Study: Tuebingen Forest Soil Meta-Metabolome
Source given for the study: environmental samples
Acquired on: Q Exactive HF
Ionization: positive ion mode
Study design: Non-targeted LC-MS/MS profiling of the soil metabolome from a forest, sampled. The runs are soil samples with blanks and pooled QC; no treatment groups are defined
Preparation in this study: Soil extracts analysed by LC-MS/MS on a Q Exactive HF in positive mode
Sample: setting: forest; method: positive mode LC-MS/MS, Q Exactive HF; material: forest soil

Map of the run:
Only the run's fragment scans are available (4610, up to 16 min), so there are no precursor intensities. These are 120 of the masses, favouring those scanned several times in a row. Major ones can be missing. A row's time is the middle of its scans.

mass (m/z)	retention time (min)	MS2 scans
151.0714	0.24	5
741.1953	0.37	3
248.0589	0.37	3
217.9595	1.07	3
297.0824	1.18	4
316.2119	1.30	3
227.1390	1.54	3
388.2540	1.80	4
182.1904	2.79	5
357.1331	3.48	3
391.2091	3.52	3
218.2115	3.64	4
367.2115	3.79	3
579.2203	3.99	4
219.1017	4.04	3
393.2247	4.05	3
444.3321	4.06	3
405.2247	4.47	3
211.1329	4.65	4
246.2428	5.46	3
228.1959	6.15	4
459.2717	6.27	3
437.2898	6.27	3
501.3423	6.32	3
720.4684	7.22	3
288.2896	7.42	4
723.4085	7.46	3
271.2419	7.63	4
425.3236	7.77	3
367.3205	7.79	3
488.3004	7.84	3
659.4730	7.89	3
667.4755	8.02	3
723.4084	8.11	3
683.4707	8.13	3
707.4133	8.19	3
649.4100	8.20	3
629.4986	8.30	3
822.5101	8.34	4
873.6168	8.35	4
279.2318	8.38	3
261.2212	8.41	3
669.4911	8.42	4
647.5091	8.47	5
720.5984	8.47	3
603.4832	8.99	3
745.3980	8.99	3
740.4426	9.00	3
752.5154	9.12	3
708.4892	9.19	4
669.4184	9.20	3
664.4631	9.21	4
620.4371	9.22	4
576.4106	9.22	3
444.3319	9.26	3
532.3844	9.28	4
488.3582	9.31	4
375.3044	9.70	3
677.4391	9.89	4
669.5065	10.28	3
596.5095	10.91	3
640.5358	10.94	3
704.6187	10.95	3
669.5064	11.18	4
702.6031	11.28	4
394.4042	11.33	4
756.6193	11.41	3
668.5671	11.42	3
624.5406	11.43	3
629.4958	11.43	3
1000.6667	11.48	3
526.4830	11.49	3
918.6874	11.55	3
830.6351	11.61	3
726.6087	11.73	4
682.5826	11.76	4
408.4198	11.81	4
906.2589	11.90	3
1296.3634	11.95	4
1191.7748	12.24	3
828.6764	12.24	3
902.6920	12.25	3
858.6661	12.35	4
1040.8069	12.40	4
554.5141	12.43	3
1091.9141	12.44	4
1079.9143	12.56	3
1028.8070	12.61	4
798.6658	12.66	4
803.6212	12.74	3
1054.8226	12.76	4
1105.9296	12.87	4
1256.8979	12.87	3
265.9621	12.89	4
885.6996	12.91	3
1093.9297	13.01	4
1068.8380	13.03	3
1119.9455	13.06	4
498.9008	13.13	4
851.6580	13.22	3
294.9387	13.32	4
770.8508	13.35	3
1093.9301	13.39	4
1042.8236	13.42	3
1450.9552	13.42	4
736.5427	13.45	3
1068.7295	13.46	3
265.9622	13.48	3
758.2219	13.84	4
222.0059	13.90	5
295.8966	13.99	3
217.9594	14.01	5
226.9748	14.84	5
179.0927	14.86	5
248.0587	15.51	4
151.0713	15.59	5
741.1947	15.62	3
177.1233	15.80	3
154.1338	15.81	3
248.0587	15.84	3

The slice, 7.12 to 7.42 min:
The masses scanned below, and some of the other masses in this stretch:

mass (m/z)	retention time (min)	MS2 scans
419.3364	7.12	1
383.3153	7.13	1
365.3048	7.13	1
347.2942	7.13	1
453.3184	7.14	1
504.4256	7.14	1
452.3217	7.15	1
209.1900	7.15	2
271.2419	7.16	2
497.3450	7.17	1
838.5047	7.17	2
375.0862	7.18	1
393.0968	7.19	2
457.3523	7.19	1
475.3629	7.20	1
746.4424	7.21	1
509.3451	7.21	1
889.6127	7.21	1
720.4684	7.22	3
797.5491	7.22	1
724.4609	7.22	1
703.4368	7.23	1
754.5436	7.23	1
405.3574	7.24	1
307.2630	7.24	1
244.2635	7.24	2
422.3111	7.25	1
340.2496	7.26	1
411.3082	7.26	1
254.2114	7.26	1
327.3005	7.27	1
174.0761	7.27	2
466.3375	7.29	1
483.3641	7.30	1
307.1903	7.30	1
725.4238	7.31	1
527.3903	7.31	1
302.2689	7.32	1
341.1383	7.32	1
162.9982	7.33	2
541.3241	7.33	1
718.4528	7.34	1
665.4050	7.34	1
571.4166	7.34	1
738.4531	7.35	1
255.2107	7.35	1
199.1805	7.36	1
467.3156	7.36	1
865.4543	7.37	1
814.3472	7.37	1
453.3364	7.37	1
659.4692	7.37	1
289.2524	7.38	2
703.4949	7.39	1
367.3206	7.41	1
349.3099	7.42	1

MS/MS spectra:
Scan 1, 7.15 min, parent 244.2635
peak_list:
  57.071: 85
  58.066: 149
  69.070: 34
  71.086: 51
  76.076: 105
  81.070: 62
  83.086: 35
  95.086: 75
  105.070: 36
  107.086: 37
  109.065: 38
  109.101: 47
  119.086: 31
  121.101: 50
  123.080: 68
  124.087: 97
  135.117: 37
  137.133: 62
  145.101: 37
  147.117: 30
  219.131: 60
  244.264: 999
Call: Likely formula C15H33NO ([M+H]+, ion C15H34NO+).

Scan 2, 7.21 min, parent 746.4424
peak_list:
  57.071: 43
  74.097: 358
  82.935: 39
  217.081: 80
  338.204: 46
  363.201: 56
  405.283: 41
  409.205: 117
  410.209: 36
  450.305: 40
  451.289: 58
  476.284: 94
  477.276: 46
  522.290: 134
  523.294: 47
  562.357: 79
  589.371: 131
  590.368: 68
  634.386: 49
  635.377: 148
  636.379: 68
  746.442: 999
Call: Unassigned.

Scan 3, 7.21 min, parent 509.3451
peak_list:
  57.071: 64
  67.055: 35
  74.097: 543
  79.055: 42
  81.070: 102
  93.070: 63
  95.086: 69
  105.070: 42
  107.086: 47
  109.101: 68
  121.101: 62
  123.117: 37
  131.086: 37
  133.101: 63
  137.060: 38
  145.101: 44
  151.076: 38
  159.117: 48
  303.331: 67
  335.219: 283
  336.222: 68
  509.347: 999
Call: Fragments with one fitting formula: 151.076 C9H11O2+, 131.086 C10H11+, 109.101 C8H13+, 105.070 C8H9+, 95.086 C7H11+, 93.070 C7H9+, 81.070 C6H9+, 79.055 C6H7+, 74.097 C4H12N+.

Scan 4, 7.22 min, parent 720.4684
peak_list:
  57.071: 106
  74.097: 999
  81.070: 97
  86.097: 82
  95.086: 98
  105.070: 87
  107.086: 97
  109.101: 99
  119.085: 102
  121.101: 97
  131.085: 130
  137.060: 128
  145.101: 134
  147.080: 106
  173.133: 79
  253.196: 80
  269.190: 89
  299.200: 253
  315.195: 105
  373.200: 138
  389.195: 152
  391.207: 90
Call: Fragments with one fitting formula: 173.133 C13H17+, 131.085 C10H11+, 119.085 C9H11+, 109.101 C8H13+, 107.086 C8H11+, 105.070 C8H9+, 95.086 C7H11+, 86.097 C5H12N+, 81.070 C6H9+, 74.097 C4H12N+.

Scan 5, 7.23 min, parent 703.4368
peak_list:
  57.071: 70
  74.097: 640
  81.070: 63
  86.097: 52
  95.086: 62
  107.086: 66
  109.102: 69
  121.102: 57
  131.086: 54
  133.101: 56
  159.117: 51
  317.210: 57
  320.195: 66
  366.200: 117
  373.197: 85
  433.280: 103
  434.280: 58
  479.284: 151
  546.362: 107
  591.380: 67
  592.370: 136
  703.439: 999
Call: Tentative composition C35H63N2O12+. This ion alone may not settle the call.
Assigned peaks: 57.071: C4H9+; 74.097: C4H12N+; 81.070: C6H9+; 86.097: C5H12N+; 95.086: C7H11+; 107.086: C8H11+; 109.102: C8H13+; 131.086: C10H11+; 373.197: C17H29N2O7+; 433.280: C22H41O8+; 592.370: C29H54NO11+; 703.439: C35H63N2O12+ (precursor)

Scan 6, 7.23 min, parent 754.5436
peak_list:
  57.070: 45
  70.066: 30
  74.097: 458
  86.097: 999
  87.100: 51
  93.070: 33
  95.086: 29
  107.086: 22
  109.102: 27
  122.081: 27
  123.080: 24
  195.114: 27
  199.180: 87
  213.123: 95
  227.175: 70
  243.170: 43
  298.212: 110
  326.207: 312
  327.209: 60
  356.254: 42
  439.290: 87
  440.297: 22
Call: Fragments with one fitting formula: 86.097 C5H12N+, 74.097 C4H12N+. Commonly read as 86.097 (leucine or isoleucine immonium), though other structures fit.

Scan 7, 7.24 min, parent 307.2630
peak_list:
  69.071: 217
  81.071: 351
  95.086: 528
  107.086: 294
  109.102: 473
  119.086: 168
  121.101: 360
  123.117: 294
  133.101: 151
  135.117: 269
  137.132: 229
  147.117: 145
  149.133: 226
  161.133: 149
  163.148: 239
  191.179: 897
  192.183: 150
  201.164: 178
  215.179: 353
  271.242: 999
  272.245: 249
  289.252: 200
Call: Composition C20H35O2+; not identified further.
Assigned peaks: 69.071: C5H9+; 81.071: C6H9+; 95.086: C7H11+; 107.086: C8H11+; 109.102: C8H13+; 119.086: C9H11+; 137.132: C10H17+; 149.133: C11H17+; 161.133: C12H17+; 163.148: C12H19+; 191.179: C14H23+; 271.242: C20H31+ (2 H2O lost); 289.252: C20H33O+ (H2O lost)

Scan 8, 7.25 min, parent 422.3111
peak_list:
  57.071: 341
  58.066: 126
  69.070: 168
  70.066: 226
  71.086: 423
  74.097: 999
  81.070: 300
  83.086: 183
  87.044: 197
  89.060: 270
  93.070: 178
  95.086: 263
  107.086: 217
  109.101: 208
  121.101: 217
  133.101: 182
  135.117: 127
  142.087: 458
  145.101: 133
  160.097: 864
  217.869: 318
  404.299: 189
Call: Formula only (level 4): ion C21H44NO7+; adduct uncertain.
Assigned peaks: 57.071: C4H9+; 58.066: C3H8N+; 69.070: C5H9+; 70.066: C4H8N+; 71.086: C5H11+; 74.097: C4H12N+; 81.070: C6H9+; 83.086: C6H11+; 87.044: C4H7O2+; 89.060: C4H9O2+; 93.070: C7H9+; 95.086: C7H11+; 107.086: C8H11+; 109.101: C8H13+; 142.087: C7H12NO2+; 160.097: C7H14NO3+

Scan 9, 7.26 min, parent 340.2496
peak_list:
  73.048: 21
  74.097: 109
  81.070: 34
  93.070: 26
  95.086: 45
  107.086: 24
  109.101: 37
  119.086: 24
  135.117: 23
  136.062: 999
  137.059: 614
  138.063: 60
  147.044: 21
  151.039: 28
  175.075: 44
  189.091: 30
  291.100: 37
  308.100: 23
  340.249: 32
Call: Fragments with one fitting formula: 136.062 C5H6N5+, 74.097 C4H12N+. Commonly read as 136.062 (protonated adenine), though other structures fit.

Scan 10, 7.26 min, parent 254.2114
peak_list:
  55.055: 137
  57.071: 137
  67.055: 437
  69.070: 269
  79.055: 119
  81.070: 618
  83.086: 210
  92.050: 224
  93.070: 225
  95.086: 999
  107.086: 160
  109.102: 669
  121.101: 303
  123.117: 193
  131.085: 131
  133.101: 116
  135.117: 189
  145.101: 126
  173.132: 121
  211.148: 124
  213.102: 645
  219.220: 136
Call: Composition C15H28NO2+; not identified further.
Assigned peaks: 55.055: C4H7+; 57.071: C4H9+; 67.055: C5H7+; 69.070: C5H9+; 79.055: C6H7+; 81.070: C6H9+; 83.086: C6H11+; 93.070: C7H9+; 95.086: C7H11+; 107.086: C8H11+; 109.102: C8H13+; 131.085: C10H11+; 173.132: C13H17+

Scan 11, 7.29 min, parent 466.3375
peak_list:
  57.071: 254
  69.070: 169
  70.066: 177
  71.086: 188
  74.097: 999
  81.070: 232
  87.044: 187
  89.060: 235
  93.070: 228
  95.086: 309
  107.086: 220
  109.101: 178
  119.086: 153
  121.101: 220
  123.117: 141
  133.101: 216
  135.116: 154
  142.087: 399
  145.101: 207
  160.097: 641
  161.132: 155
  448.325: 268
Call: Tentative composition C23H48NO8+.
Assigned peaks: 57.071: C4H9+; 69.070: C5H9+; 70.066: C4H8N+; 71.086: C5H11+; 74.097: C4H12N+; 81.070: C6H9+; 87.044: C4H7O2+; 89.060: C4H9O2+; 93.070: C7H9+; 95.086: C7H11+; 107.086: C8H11+; 109.101: C8H13+; 119.086: C9H11+; 142.087: C7H12NO2+; 160.097: C7H14NO3+; 161.132: C12H17+

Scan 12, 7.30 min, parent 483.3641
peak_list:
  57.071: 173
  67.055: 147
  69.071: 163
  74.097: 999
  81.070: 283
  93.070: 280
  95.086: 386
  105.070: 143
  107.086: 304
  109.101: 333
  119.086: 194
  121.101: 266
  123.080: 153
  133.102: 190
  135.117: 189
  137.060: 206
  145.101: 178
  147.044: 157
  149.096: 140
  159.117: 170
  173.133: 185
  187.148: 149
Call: Fragments with one fitting formula: 173.133 C13H17+, 149.096 C10H13O+, 137.060 C8H9O2+, 123.080 C8H11O+, 119.086 C9H11+, 109.101 C8H13+, 107.086 C8H11+, 105.070 C8H9+, 93.070 C7H9+, 81.070 C6H9+.

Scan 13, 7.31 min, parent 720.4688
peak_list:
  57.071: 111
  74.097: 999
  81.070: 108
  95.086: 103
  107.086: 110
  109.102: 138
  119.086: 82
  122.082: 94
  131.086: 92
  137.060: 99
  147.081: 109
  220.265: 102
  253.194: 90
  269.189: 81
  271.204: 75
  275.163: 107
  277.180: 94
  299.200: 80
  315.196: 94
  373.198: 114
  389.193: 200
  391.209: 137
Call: Fragments with one fitting formula: 137.060 C8H9O2+, 131.086 C10H11+, 122.082 C4H12NO3+, 119.086 C9H11+, 109.102 C8H13+, 107.086 C8H11+, 95.086 C7H11+, 81.070 C6H9+.

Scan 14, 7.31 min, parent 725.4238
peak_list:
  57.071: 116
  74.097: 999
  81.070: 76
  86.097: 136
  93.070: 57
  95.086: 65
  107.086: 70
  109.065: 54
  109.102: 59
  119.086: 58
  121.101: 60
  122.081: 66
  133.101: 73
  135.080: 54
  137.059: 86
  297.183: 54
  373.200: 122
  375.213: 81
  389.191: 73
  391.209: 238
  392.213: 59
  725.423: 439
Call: Fragments with one fitting formula: 122.081 C4H12NO3+, 119.086 C9H11+, 109.102 C8H13+, 109.065 C7H9O+, 107.086 C8H11+, 95.086 C7H11+, 93.070 C7H9+, 81.070 C6H9+.

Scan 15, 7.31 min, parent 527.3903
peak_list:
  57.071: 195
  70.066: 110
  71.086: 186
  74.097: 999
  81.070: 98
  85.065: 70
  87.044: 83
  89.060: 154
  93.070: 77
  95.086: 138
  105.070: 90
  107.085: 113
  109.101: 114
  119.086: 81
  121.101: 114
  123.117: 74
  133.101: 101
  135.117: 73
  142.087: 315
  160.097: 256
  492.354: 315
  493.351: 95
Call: Losses from the precursor: H2O + NH3 to 492.354. Fragments with one fitting formula: 160.097 C7H14NO3+, 142.087 C7H12NO2+, 119.086 C9H11+, 109.101 C8H13+, 107.085 C8H11+, 105.070 C8H9+, 95.086 C7H11+, 93.070 C7H9+, 89.060 C4H9O2+, 87.044 C4H7O2+, 85.065 C5H9O+, 81.070 C6H9+, 71.086 C5H11+, 70.066 C4H8N+. Commonly read as 89.060 (polyethylene glycol unit), though other structures fit.

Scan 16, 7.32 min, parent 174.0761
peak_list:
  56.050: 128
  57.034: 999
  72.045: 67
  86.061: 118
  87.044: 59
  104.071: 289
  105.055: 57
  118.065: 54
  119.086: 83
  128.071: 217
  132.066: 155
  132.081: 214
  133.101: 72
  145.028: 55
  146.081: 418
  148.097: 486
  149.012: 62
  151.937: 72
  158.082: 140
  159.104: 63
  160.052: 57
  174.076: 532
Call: Composition C7H12NO4+; not identified further.
Assigned peaks: 56.050: C3H6N+; 57.034: C3H5O+; 72.045: C3H6NO+; 86.061: C4H8NO+ (C3H4O3 lost); 87.044: C4H7O2+ (C3H5NO2 lost); 104.071: C4H10NO2+ (C3H2O2 lost); 105.055: C4H9O3+ (C3H3NO lost); 128.071: C6H10NO2+ (CH2O2 lost); 132.066: C5H10NO3+ (C2H2O lost); 146.081: C6H12NO3+ (CO lost); 174.076: C7H12NO4+ (precursor)

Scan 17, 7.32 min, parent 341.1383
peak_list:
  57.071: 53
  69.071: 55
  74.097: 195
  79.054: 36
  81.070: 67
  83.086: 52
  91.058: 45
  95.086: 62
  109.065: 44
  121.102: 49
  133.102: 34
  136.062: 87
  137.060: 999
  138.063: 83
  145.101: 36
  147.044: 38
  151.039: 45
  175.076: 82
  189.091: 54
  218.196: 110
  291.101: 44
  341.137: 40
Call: Composition C20H21O5+; not identified further.
Assigned peaks: 57.071: C4H9+; 69.071: C5H9+; 81.070: C6H9+; 83.086: C6H11+; 95.086: C7H11+; 109.065: C7H9O+; 137.060: C8H9O2+; 151.039: C8H7O3+; 175.076: C11H11O2+; 189.091: C12H13O2+; 341.137: C20H21O5+ (precursor)

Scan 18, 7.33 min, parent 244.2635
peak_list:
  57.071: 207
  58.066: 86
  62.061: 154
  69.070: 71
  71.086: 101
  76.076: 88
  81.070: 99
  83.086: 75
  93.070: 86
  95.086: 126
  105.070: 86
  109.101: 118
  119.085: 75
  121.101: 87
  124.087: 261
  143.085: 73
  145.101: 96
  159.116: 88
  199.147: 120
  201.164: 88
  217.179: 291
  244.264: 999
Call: Tentative composition C15H34NO+.

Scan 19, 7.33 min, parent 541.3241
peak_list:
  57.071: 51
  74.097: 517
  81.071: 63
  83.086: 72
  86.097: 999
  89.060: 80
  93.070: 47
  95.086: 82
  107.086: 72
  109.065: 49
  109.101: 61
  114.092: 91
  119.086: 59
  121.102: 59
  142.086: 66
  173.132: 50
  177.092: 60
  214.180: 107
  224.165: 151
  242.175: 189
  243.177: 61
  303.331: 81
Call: Fragments with one fitting formula: 142.086 C7H12NO2+, 119.086 C9H11+, 114.092 C6H12NO+, 109.101 C8H13+, 107.086 C8H11+, 95.086 C7H11+, 89.060 C4H9O2+, 86.097 C5H12N+. Commonly read as 86.097 (leucine or isoleucine immonium), though other structures fit.

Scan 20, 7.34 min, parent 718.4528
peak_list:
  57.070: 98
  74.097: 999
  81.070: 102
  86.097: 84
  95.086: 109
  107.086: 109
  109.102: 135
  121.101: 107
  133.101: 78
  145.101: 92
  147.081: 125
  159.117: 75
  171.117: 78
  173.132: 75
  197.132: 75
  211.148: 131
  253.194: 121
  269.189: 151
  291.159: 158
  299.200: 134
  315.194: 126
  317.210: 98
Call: Fragments with one fitting formula: 171.117 C13H15+, 109.102 C8H13+, 107.086 C8H11+, 95.086 C7H11+, 86.097 C5H12N+, 81.070 C6H9+, 57.070 C4H9+.

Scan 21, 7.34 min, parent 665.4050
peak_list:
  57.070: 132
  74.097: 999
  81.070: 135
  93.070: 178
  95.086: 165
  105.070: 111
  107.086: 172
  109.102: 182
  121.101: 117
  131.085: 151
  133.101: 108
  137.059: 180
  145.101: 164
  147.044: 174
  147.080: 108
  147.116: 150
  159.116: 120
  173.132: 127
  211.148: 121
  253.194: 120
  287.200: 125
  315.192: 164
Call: Fragments with one fitting formula: 147.080 C10H11O+, 131.085 C10H11+, 109.102 C8H13+, 107.086 C8H11+, 105.070 C8H9+, 95.086 C7H11+, 93.070 C7H9+, 81.070 C6H9+, 74.097 C4H12N+.

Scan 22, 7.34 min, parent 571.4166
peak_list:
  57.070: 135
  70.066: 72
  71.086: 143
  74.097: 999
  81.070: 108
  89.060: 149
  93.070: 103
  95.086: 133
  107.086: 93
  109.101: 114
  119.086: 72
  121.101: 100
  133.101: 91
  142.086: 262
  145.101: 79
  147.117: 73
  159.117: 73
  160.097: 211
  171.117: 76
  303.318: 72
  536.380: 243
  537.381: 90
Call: Tentative composition C30H60NaO8+. The call may need more than this one scan. Much of the strong signal is not assigned to this ion.

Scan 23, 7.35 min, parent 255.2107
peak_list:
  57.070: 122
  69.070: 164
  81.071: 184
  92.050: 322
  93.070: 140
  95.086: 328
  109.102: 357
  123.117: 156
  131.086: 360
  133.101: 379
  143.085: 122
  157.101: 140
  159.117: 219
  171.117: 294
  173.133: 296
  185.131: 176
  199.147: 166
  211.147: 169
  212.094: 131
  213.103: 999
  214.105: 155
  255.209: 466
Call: Tentative composition C19H27+. The call may need more than this one scan.
Candidates for C19H28O [M+H-H2O]+, with the chance of each: 8% 18-Norabieta-8,11,13-trien-4-ol, CC(C)c1ccc2c(c1)CCC1C(C)(O)CCCC21C; 3% CC(C)c1ccc2c(c1)CCC1C(C)(C)CCCC21O (in silico); 89% something else
Assigned peaks: 57.070: C4H9+; 69.070: C5H9+; 81.071: C6H9+; 93.070: C7H9+; 95.086: C7H11+; 109.102: C8H13+; 131.086: C10H11+; 157.101: C12H13+ (C7H14 lost); 171.117: C13H15+ (C6H12 lost); 173.133: C13H17+ (C6H10 lost); 199.147: C15H19+ (C4H8 lost); 255.209: C19H27+ (precursor)

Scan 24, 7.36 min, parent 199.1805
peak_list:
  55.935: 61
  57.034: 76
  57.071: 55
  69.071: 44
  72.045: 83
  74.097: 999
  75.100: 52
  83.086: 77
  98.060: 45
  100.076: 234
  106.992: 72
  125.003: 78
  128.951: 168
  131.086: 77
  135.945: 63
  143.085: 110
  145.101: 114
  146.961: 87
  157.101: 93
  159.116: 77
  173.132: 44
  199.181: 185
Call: Likely formula C11H22N2O ([M+H]+, ion C11H23N2O+). Class: Organic carbonic acids and derivatives.
Candidates for C11H22N2O [M+H]+, with the chance of each: 45% 3-cyclohexyl-1,1-diethylurea, CCN(CC)C(=O)NC1CCCCC1; 55% something else
Assigned peaks: 57.034: C3H5O+; 57.071: C4H9+; 69.071: C5H9+; 72.045: C3H6NO+; 74.097: C4H12N+; 83.086: C6H11+; 98.060: C5H8NO+; 100.076: C5H10NO+ (C6H13N lost); 199.181: C11H23N2O+ (precursor)

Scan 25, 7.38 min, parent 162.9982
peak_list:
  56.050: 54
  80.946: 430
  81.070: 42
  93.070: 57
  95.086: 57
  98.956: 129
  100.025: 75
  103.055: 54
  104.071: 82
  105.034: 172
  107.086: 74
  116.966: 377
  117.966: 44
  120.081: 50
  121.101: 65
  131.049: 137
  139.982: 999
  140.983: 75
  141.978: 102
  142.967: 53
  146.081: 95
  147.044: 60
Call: Likely inorganic or metal-containing ion.

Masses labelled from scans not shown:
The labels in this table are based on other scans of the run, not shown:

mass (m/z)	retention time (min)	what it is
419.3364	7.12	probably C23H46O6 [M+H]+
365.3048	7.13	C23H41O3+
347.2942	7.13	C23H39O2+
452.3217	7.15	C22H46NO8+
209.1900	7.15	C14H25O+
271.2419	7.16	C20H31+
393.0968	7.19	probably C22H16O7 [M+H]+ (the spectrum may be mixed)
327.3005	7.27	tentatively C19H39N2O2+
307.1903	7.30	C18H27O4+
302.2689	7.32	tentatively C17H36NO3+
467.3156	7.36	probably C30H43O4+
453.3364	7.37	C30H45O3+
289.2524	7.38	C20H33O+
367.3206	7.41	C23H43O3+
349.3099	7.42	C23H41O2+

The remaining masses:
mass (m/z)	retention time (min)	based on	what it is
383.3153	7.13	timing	probably [M+H-2H2O]+ of the molecule that gives 419.3364 (C23H46O6)
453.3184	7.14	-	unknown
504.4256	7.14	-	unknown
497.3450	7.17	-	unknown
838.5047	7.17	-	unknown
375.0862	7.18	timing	probably [M+H-H2O]+ of the molecule that gives 393.0968 (C22H16O7)
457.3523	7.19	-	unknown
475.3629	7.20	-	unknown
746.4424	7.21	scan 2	unknown
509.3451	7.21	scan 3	unknown
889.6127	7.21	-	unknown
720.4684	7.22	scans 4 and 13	unknown
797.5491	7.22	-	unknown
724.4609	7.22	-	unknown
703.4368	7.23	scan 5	tentatively C35H63N2O12+
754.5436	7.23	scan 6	unknown
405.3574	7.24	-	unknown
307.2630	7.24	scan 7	C20H35O2+
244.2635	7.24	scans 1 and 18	probably C15H33NO [M+H]+
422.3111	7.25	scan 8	C21H44NO7+
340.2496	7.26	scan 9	unknown
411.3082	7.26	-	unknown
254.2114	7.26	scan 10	C15H28NO2+
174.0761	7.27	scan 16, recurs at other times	C7H12NO4+ (perhaps background, or a peak's tail)
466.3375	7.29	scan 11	tentatively C23H48NO8+
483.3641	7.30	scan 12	unknown
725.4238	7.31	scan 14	unknown
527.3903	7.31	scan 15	unknown
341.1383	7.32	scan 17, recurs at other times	C20H21O5+ (perhaps background, or a peak's tail)
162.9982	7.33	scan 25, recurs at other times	probably an inorganic or metal-containing ion (perhaps background, or a peak's tail)
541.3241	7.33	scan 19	unknown
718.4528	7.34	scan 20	unknown
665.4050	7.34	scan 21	unknown
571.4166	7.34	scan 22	tentatively C30H60NaO8+ (the spectrum may be mixed)
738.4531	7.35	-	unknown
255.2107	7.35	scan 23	tentatively C19H27+
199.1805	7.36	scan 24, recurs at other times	probably C11H22N2O [M+H]+ (perhaps background, or a peak's tail)
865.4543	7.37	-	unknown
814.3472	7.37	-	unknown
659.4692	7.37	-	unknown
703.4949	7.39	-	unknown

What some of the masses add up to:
- At 7.12 min, 2 masses probably come from one molecule, C23H46O6: 419.3364 [M+H]+ and 383.3153 [M+H-2H2O]+.
- At 7.19 min, 2 masses probably come from one molecule, C22H16O7: 393.0968 [M+H]+ and 375.0862 [M+H-H2O]+.